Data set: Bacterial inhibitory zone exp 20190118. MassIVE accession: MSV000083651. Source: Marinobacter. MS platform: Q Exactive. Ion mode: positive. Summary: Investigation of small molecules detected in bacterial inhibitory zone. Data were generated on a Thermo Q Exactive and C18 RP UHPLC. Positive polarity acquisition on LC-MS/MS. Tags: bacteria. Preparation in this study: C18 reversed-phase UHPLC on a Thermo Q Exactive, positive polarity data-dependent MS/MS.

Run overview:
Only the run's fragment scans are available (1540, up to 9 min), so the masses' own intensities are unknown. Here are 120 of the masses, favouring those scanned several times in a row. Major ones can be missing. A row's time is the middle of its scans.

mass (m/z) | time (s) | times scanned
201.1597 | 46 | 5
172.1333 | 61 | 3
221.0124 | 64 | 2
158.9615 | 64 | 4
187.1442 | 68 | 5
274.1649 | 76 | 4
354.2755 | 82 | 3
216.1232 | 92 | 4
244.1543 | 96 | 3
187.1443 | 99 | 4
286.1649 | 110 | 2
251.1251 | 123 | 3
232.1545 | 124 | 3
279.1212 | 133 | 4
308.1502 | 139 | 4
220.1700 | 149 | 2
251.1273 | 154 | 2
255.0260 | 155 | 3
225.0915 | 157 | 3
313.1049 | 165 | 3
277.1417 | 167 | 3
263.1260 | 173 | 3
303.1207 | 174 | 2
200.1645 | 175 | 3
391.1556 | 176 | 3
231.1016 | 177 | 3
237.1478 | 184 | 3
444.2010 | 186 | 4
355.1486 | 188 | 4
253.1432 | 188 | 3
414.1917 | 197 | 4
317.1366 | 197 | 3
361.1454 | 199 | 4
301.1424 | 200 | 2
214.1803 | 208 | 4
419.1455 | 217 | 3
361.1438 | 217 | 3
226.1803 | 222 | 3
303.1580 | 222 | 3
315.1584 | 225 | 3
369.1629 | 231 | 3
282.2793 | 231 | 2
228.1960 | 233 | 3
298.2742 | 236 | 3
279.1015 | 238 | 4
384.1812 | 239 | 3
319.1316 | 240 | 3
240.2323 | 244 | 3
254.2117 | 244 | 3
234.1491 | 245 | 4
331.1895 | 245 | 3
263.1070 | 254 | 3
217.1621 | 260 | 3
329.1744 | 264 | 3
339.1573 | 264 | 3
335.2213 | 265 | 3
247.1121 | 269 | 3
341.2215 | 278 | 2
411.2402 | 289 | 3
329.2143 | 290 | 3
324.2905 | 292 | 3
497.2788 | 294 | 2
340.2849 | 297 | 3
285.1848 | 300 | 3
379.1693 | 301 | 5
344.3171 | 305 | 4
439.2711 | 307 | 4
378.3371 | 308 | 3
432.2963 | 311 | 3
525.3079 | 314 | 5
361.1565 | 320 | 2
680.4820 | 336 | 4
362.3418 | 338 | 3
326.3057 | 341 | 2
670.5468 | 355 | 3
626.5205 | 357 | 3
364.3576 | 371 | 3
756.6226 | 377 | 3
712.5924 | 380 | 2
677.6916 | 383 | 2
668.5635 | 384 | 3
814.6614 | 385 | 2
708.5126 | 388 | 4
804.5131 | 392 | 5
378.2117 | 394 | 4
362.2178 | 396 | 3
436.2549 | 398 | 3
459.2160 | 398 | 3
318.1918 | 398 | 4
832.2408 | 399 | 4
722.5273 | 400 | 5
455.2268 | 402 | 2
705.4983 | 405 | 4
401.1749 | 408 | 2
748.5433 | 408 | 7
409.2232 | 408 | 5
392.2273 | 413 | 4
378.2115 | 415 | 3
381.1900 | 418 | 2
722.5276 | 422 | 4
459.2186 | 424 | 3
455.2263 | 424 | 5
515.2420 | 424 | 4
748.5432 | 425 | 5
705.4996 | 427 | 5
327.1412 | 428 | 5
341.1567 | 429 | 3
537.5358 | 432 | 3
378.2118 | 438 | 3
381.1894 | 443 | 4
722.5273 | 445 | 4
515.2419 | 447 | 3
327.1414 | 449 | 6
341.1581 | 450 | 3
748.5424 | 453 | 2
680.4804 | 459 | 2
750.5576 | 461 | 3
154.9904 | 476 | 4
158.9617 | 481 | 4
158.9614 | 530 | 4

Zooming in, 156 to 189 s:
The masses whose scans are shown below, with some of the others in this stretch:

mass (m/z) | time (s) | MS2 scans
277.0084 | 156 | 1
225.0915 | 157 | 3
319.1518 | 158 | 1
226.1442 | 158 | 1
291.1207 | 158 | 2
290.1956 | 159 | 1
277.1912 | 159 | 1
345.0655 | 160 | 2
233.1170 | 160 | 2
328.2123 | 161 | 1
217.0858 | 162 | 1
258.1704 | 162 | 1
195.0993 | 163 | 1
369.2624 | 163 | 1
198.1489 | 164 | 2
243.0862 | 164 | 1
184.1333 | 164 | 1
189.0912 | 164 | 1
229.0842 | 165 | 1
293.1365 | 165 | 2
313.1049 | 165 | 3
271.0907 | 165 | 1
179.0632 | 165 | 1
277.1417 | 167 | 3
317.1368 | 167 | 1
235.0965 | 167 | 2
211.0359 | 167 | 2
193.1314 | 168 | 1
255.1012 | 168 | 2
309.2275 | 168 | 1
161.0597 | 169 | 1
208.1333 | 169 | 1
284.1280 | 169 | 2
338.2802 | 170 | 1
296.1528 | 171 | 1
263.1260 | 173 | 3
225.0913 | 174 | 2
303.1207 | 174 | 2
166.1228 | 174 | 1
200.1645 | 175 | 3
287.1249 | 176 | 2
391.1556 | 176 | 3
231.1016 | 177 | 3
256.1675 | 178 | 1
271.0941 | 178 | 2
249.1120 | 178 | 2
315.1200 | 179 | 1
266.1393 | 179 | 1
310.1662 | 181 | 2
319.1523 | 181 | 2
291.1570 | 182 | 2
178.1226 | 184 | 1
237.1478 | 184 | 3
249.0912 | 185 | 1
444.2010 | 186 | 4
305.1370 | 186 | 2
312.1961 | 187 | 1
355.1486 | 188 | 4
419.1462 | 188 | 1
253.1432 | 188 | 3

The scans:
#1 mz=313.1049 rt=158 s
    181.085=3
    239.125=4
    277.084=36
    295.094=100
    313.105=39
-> Best ion formula, uncertain: C16H18NaO5+. Another ion of the same compound would help confirm this.
Annotated peaks: m/z 313.105 C16H18NaO5+ (precursor); m/z 295.094 C16H16NaO4+ (loss of H2O)

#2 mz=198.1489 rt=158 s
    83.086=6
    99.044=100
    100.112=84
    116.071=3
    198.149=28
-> C11H20NO2+; most likely C11H19NO2 as [M+H]+. No structure assigned.
Chance of each structure for C11H19NO2 [M+H]+: N-cyclohexyl-4-oxopentanamide, CC(=O)CCC(=O)NC1CCCCC1: 36%; not listed: 64%
Annotated peaks: m/z 198.149 C11H20NO2+ (precursor); m/z 100.112 C6H14N+ (loss of C5H6O2); m/z 99.044 C5H7O2+ (loss of C6H13N); m/z 83.086 C6H11+

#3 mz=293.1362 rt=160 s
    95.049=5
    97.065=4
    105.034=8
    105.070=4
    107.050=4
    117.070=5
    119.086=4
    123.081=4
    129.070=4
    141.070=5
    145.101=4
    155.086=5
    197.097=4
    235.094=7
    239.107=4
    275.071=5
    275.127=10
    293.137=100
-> Precursor loses H2O to 275.127. By mass alone: 155.086 C12H11+, 145.101 C11H13+, 141.070 C11H9+, 129.070 C10H9+, 119.086 C9H11+, 117.070 C9H9+, 105.070 C8H9+. Formula: undetermined. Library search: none.

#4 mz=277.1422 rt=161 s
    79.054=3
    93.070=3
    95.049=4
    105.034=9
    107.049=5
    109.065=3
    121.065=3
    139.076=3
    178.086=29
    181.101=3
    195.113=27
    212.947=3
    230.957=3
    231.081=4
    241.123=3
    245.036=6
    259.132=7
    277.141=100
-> Best ion formula, uncertain: C16H21O4+.

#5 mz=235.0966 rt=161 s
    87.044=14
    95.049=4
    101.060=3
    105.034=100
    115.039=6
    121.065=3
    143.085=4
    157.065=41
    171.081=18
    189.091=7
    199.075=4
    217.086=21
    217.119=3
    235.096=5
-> Composition C13H15O4+; not identified further.
Annotated peaks: m/z 235.096 C13H15O4+ (precursor); m/z 217.086 C13H13O3+ (loss of H2O); m/z 199.075 C13H11O2+ (loss of 2 H2O); m/z 189.091 C12H13O2+ (loss of CH2O2); m/z 171.081 C12H11O+ (loss of CH2O2 + H2O); m/z 157.065 C11H9O+ (loss of C2H6O3); m/z 143.085 C11H11+ (loss of C2H4O4); m/z 115.039 C5H7O3+; m/z 105.034 C7H5O+; m/z 95.049 C6H7O+; m/z 87.044 C4H7O2+

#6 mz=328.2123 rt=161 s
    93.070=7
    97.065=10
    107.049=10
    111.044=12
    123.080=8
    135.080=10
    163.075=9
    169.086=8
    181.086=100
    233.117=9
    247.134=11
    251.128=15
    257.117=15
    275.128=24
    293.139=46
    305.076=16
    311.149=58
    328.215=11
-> By mass alone: 93.070 C7H9+. Formula: undetermined. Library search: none.

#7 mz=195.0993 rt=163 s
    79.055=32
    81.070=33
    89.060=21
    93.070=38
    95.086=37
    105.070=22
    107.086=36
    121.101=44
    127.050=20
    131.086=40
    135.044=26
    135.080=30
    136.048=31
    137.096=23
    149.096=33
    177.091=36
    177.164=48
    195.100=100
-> Best ion formula, uncertain: C9H16NaO3+. May be an in-source fragment.
Annotated peaks: m/z 195.100 C9H16NaO3+ (precursor); m/z 137.096 C9H13O+; m/z 135.080 C9H11O+; m/z 121.101 C9H13+; m/z 107.086 C8H11+; m/z 105.070 C8H9+; m/z 95.086 C7H11+; m/z 93.070 C7H9+; m/z 89.060 C4H9O2+; m/z 81.070 C6H9+; m/z 79.055 C6H7+

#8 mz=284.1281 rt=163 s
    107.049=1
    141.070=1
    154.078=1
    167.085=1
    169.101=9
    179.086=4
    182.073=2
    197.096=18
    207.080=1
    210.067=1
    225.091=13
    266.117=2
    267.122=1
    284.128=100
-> C17H18NO3+; most likely C17H17NO3 as [M+H]+. No structure assigned.
Annotated peaks: m/z 284.128 C17H18NO3+ (precursor); m/z 266.117 C17H16NO2+ (loss of H2O); m/z 225.091 C15H13O2+ (loss of C2H5NO); m/z 207.080 C15H11O+ (loss of C2H7NO2); m/z 197.096 C14H13O+ (loss of C3H5NO2); m/z 179.086 C14H11+; m/z 169.101 C13H13+; m/z 167.085 C13H11+; m/z 141.070 C11H9+; m/z 107.049 C7H7O+

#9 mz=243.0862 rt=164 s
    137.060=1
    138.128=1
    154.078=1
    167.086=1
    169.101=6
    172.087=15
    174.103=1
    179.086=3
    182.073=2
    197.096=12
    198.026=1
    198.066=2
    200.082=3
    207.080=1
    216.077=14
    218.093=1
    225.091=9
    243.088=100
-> Probably not a sample metabolite as such: calcium adduct ion, CaC9H19N2OS+.

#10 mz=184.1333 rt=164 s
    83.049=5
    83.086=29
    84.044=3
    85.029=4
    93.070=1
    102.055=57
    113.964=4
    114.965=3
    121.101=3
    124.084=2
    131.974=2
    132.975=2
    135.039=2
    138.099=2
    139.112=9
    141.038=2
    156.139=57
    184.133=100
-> C10H18NO2+; most likely C10H17NO2 as [M+H]+. No structure assigned.
Annotated peaks: m/z 184.133 C10H18NO2+ (precursor); m/z 156.139 C9H18NO+ (loss of CO); m/z 139.112 C9H15O+ (loss of CH3NO); m/z 121.101 C9H13+ (loss of CH5NO2); m/z 102.055 C4H8NO2+ (loss of C6H10); m/z 85.029 C4H5O2+ (loss of C6H13N); m/z 84.044 C4H6NO+; m/z 83.086 C6H11+; m/z 83.049 C5H7O+

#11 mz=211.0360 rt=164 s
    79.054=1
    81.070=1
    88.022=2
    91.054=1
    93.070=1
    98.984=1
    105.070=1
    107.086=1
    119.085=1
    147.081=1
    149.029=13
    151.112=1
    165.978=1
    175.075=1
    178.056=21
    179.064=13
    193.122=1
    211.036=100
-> Best ion formula, uncertain: C9H11N2S2+.
Annotated peaks: m/z 211.036 C9H11N2S2+ (precursor); m/z 179.064 C9H11N2S+ (loss of S); m/z 165.978 C7H4NS2+ (loss of C2H7N); m/z 119.085 C9H11+ (loss of N2S2); m/z 107.086 C8H11+; m/z 105.070 C8H9+; m/z 93.070 C7H9+; m/z 91.054 C7H7+; m/z 88.022 C3H6NS+; m/z 81.070 C6H9+

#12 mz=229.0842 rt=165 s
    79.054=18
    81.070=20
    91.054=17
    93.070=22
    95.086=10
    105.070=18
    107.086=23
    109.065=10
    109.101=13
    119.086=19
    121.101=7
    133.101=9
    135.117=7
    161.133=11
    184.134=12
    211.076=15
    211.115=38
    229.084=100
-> By mass alone: 121.101 C9H13+, 119.086 C9H11+, 109.101 C8H13+, 107.086 C8H11+, 105.070 C8H9+, 95.086 C7H11+, 93.070 C7H9+, 91.054 C7H7+, 81.070 C6H9+, 79.054 C6H7+. Commonly read as 91.054 (benzyl or tropylium), though other structures fit. Formula: undetermined. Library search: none.

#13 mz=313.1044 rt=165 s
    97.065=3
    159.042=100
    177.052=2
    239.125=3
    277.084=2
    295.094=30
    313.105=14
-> C16H18NaO5+; most likely C16H18O5 as [M+Na]+. No structure assigned. Another ion of the same compound would help confirm this.
Annotated peaks: m/z 313.105 C16H18NaO5+ (precursor); m/z 295.094 C16H16NaO4+ (loss of H2O); m/z 159.042 C8H8NaO2+

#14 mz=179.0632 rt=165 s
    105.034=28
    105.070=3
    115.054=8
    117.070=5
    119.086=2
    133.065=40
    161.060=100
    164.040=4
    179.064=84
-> Best ion formula, uncertain: C9H11N2S+. May be an in-source fragment. Much of the strong signal is not assigned to this ion.

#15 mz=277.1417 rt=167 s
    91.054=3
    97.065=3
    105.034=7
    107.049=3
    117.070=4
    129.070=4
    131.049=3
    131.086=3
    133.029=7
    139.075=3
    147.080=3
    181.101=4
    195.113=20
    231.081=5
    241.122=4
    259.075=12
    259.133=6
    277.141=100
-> Best ion formula, uncertain: C16H21O4+.
Annotated peaks: m/z 277.141 C16H21O4+ (precursor); m/z 259.133 C16H19O3+ (loss of H2O); m/z 241.122 C16H17O2+ (loss of 2 H2O); m/z 181.101 C14H13+; m/z 147.080 C10H11O+; m/z 139.075 C8H11O2+; m/z 133.029 C8H5O2+; m/z 131.086 C10H11+; m/z 131.049 C9H7O+; m/z 129.070 C10H9+; m/z 117.070 C9H9+; m/z 107.049 C7H7O+; m/z 105.034 C7H5O+; m/z 97.065 C6H9O+; m/z 91.054 C7H7+

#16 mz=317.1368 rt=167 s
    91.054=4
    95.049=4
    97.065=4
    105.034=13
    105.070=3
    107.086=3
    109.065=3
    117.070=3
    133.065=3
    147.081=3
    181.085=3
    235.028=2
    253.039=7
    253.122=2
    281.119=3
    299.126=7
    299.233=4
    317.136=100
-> Precursor loses H2O to 299.126, CH2O2 + H2O to 253.122. By mass alone: 117.070 C9H9+, 107.086 C8H11+, 105.070 C8H9+, 91.054 C7H7+. Commonly read as 91.054 (benzyl or tropylium), though other structures fit. Formula: undetermined. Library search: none.

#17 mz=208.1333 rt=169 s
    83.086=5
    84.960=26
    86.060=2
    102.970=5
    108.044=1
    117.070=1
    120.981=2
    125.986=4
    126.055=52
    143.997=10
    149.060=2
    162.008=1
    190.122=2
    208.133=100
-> Best ion formula, uncertain: C12H18NO2+.
Annotated peaks: m/z 208.133 C12H18NO2+ (precursor); m/z 126.055 C6H8NO2+ (loss of C6H10); m/z 83.086 C6H11+

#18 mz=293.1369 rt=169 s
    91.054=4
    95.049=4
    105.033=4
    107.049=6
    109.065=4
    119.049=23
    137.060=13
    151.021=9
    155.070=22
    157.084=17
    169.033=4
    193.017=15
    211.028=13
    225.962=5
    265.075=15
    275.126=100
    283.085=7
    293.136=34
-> Best ion formula, uncertain: C16H21O5+. The call may need more than this one scan.
Annotated peaks: m/z 293.136 C16H21O5+ (precursor); m/z 275.126 C16H19O4+ (loss of H2O); m/z 155.070 C8H11O3+; m/z 137.060 C8H9O2+; m/z 119.049 C8H7O+; m/z 107.049 C7H7O+

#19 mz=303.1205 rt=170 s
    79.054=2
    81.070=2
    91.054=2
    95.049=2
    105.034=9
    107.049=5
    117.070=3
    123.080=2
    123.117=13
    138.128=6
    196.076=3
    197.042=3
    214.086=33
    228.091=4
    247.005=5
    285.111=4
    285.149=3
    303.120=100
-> Best ion formula, uncertain: C15H20NaO5+. This scan alone may not settle the call.

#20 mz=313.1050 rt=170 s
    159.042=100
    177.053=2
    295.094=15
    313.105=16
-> C16H18NaO5+; most likely C16H18O5 as [M+Na]+. No structure assigned. Another ion of the same compound would help confirm this.
Annotated peaks: m/z 313.105 C16H18NaO5+ (precursor); m/z 295.094 C16H16NaO4+ (loss of H2O); m/z 159.042 C8H8NaO2+

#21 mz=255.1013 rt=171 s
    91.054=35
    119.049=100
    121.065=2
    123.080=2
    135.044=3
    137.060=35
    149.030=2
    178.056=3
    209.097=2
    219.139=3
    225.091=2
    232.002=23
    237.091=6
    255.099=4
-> C16H15O3+; most likely C16H14O3 as [M+H]+. No structure assigned.
Annotated peaks: m/z 255.099 C16H15O3+ (precursor); m/z 237.091 C16H13O2+ (loss of H2O); m/z 137.060 C8H9O2+; m/z 119.049 C8H7O+; m/z 91.054 C7H7+

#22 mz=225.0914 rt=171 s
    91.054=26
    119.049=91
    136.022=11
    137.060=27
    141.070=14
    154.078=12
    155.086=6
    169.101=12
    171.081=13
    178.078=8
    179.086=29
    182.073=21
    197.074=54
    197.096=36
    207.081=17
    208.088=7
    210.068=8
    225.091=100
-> Composition C15H13O2+; not identified further.
Annotated peaks: m/z 225.091 C15H13O2+ (precursor); m/z 207.081 C15H11O+ (loss of H2O); m/z 197.096 C14H13O+ (loss of CO); m/z 179.086 C14H11+ (loss of CH2O2); m/z 171.081 C12H11O+ (loss of C3H2O); m/z 169.101 C13H13+ (loss of C2O2); m/z 155.086 C12H11+ (loss of C3H2O2); m/z 141.070 C11H9+ (loss of C4H4O2); m/z 137.060 C8H9O2+ (loss of C7H4); m/z 119.049 C8H7O+; m/z 91.054 C7H7+

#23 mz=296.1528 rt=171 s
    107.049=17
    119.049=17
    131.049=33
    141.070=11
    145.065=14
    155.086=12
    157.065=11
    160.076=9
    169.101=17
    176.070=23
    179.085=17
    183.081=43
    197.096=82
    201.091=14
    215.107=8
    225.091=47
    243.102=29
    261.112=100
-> Formula: undetermined. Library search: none.

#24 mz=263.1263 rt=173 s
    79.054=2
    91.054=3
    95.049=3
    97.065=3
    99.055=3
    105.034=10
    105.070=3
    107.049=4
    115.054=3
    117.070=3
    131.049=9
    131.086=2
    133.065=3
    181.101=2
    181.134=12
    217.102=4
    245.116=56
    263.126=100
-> Composition C15H19O4+; not identified further.
Annotated peaks: m/z 263.126 C15H19O4+ (precursor); m/z 245.116 C15H17O3+ (loss of H2O); m/z 181.101 C14H13+; m/z 133.065 C9H9O+; m/z 131.086 C10H11+; m/z 131.049 C9H7O+; m/z 117.070 C9H9+; m/z 115.054 C9H7+; m/z 107.049 C7H7O+; m/z 105.070 C8H9+; m/z 105.034 C7H5O+; m/z 97.065 C6H9O+; m/z 95.049 C6H7O+; m/z 91.054 C7H7+; m/z 79.054 C6H7+

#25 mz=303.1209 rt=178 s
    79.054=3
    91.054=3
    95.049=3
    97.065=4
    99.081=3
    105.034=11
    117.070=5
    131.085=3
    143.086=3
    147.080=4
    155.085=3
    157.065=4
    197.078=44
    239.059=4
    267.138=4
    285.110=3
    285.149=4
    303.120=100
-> C15H20NaO5+; most likely C15H20O5 as [M+Na]+. No structure assigned.
Annotated peaks: m/z 303.120 C15H20NaO5+ (precursor); m/z 285.110 C15H18NaO4+ (loss of H2O); m/z 197.078 C8H14NaO4+; m/z 157.065 C11H9O+; m/z 155.085 C12H11+; m/z 147.080 C10H11O+; m/z 143.086 C11H11+; m/z 131.085 C10H11+; m/z 117.070 C9H9+; m/z 105.034 C7H5O+; m/z 99.081 C6H11O+; m/z 97.065 C6H9O+; m/z 95.049 C6H7O+; m/z 91.054 C7H7+; m/z 79.054 C6H7+

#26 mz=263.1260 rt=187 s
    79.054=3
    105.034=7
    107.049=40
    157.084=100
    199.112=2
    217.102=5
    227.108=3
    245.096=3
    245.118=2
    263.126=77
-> Best ion formula, uncertain: C13H20NaO4+.
Annotated peaks: m/z 263.126 C13H20NaO4+ (precursor); m/z 157.084 C6H14NaO3+; m/z 107.049 C7H7O+; m/z 105.034 C7H5O+

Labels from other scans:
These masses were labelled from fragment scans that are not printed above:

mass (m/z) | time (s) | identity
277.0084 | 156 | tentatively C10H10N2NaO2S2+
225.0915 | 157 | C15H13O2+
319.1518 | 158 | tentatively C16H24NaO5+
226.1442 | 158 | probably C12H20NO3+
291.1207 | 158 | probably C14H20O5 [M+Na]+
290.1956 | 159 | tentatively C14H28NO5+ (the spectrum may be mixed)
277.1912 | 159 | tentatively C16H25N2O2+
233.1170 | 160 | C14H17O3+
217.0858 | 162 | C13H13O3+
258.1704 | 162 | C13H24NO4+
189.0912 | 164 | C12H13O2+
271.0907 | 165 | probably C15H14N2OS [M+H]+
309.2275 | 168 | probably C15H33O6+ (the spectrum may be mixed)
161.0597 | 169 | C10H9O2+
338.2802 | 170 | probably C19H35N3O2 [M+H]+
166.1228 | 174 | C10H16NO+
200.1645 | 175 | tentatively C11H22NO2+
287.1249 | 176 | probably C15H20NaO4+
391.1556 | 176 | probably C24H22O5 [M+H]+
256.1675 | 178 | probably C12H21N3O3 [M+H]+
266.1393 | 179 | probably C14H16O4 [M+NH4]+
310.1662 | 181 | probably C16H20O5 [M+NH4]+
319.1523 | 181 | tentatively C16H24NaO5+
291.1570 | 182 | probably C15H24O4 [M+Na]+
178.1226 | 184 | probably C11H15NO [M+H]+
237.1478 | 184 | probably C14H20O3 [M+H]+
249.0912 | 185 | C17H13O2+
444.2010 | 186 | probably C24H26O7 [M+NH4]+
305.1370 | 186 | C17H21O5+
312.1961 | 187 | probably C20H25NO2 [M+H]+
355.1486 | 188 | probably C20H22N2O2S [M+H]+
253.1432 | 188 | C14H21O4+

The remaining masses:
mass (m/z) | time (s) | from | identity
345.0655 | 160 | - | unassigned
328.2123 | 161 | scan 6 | unassigned
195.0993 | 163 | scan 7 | tentatively C9H16NaO3+
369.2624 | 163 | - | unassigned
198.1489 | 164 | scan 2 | probably C11H19NO2 [M+H]+
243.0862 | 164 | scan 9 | probably a calcium adduct ion
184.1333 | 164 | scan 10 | probably C10H17NO2 [M+H]+
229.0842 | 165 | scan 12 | unassigned
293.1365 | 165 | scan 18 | tentatively C16H21O5+
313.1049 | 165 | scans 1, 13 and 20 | probably C16H18O5 [M+Na]+
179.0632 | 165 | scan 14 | tentatively C9H11N2S+ (the spectrum may be mixed)
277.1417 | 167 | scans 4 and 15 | tentatively C16H21O4+
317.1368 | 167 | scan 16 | unassigned
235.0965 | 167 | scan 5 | C13H15O4+
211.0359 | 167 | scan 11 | tentatively C9H11N2S2+
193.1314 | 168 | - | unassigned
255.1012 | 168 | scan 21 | probably C16H14O3 [M+H]+
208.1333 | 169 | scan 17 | tentatively C12H18NO2+
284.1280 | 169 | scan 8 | probably C17H17NO3 [M+H]+
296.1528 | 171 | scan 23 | unassigned
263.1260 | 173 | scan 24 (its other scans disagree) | C15H19O4+
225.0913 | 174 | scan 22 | C15H13O2+
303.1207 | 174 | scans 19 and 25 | probably C15H20O5 [M+Na]+
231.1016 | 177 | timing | probably [M+H-H2O]+ of the molecule that gives 266.1393 (C14H16O4)
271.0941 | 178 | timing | probably [M+Na]+ of the molecule that gives 266.1393 (C14H16O4)
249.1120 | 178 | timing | probably [M+H]+ of the molecule that gives 266.1393 (C14H16O4)
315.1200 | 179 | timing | probably [M+Na]+ of the molecule that gives 310.1662 (C16H20O5)
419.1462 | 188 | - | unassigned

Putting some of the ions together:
- At 179 s, 4 masses probably come from one molecule, C14H16O4: 266.1393 [M+NH4]+, 249.1120 [M+H]+, 271.0941 [M+Na]+ and 231.1016 [M+H-H2O]+.
- At 181 s, 2 masses probably come from one molecule, C16H20O5: 310.1662 [M+NH4]+ and 315.1200 [M+Na]+.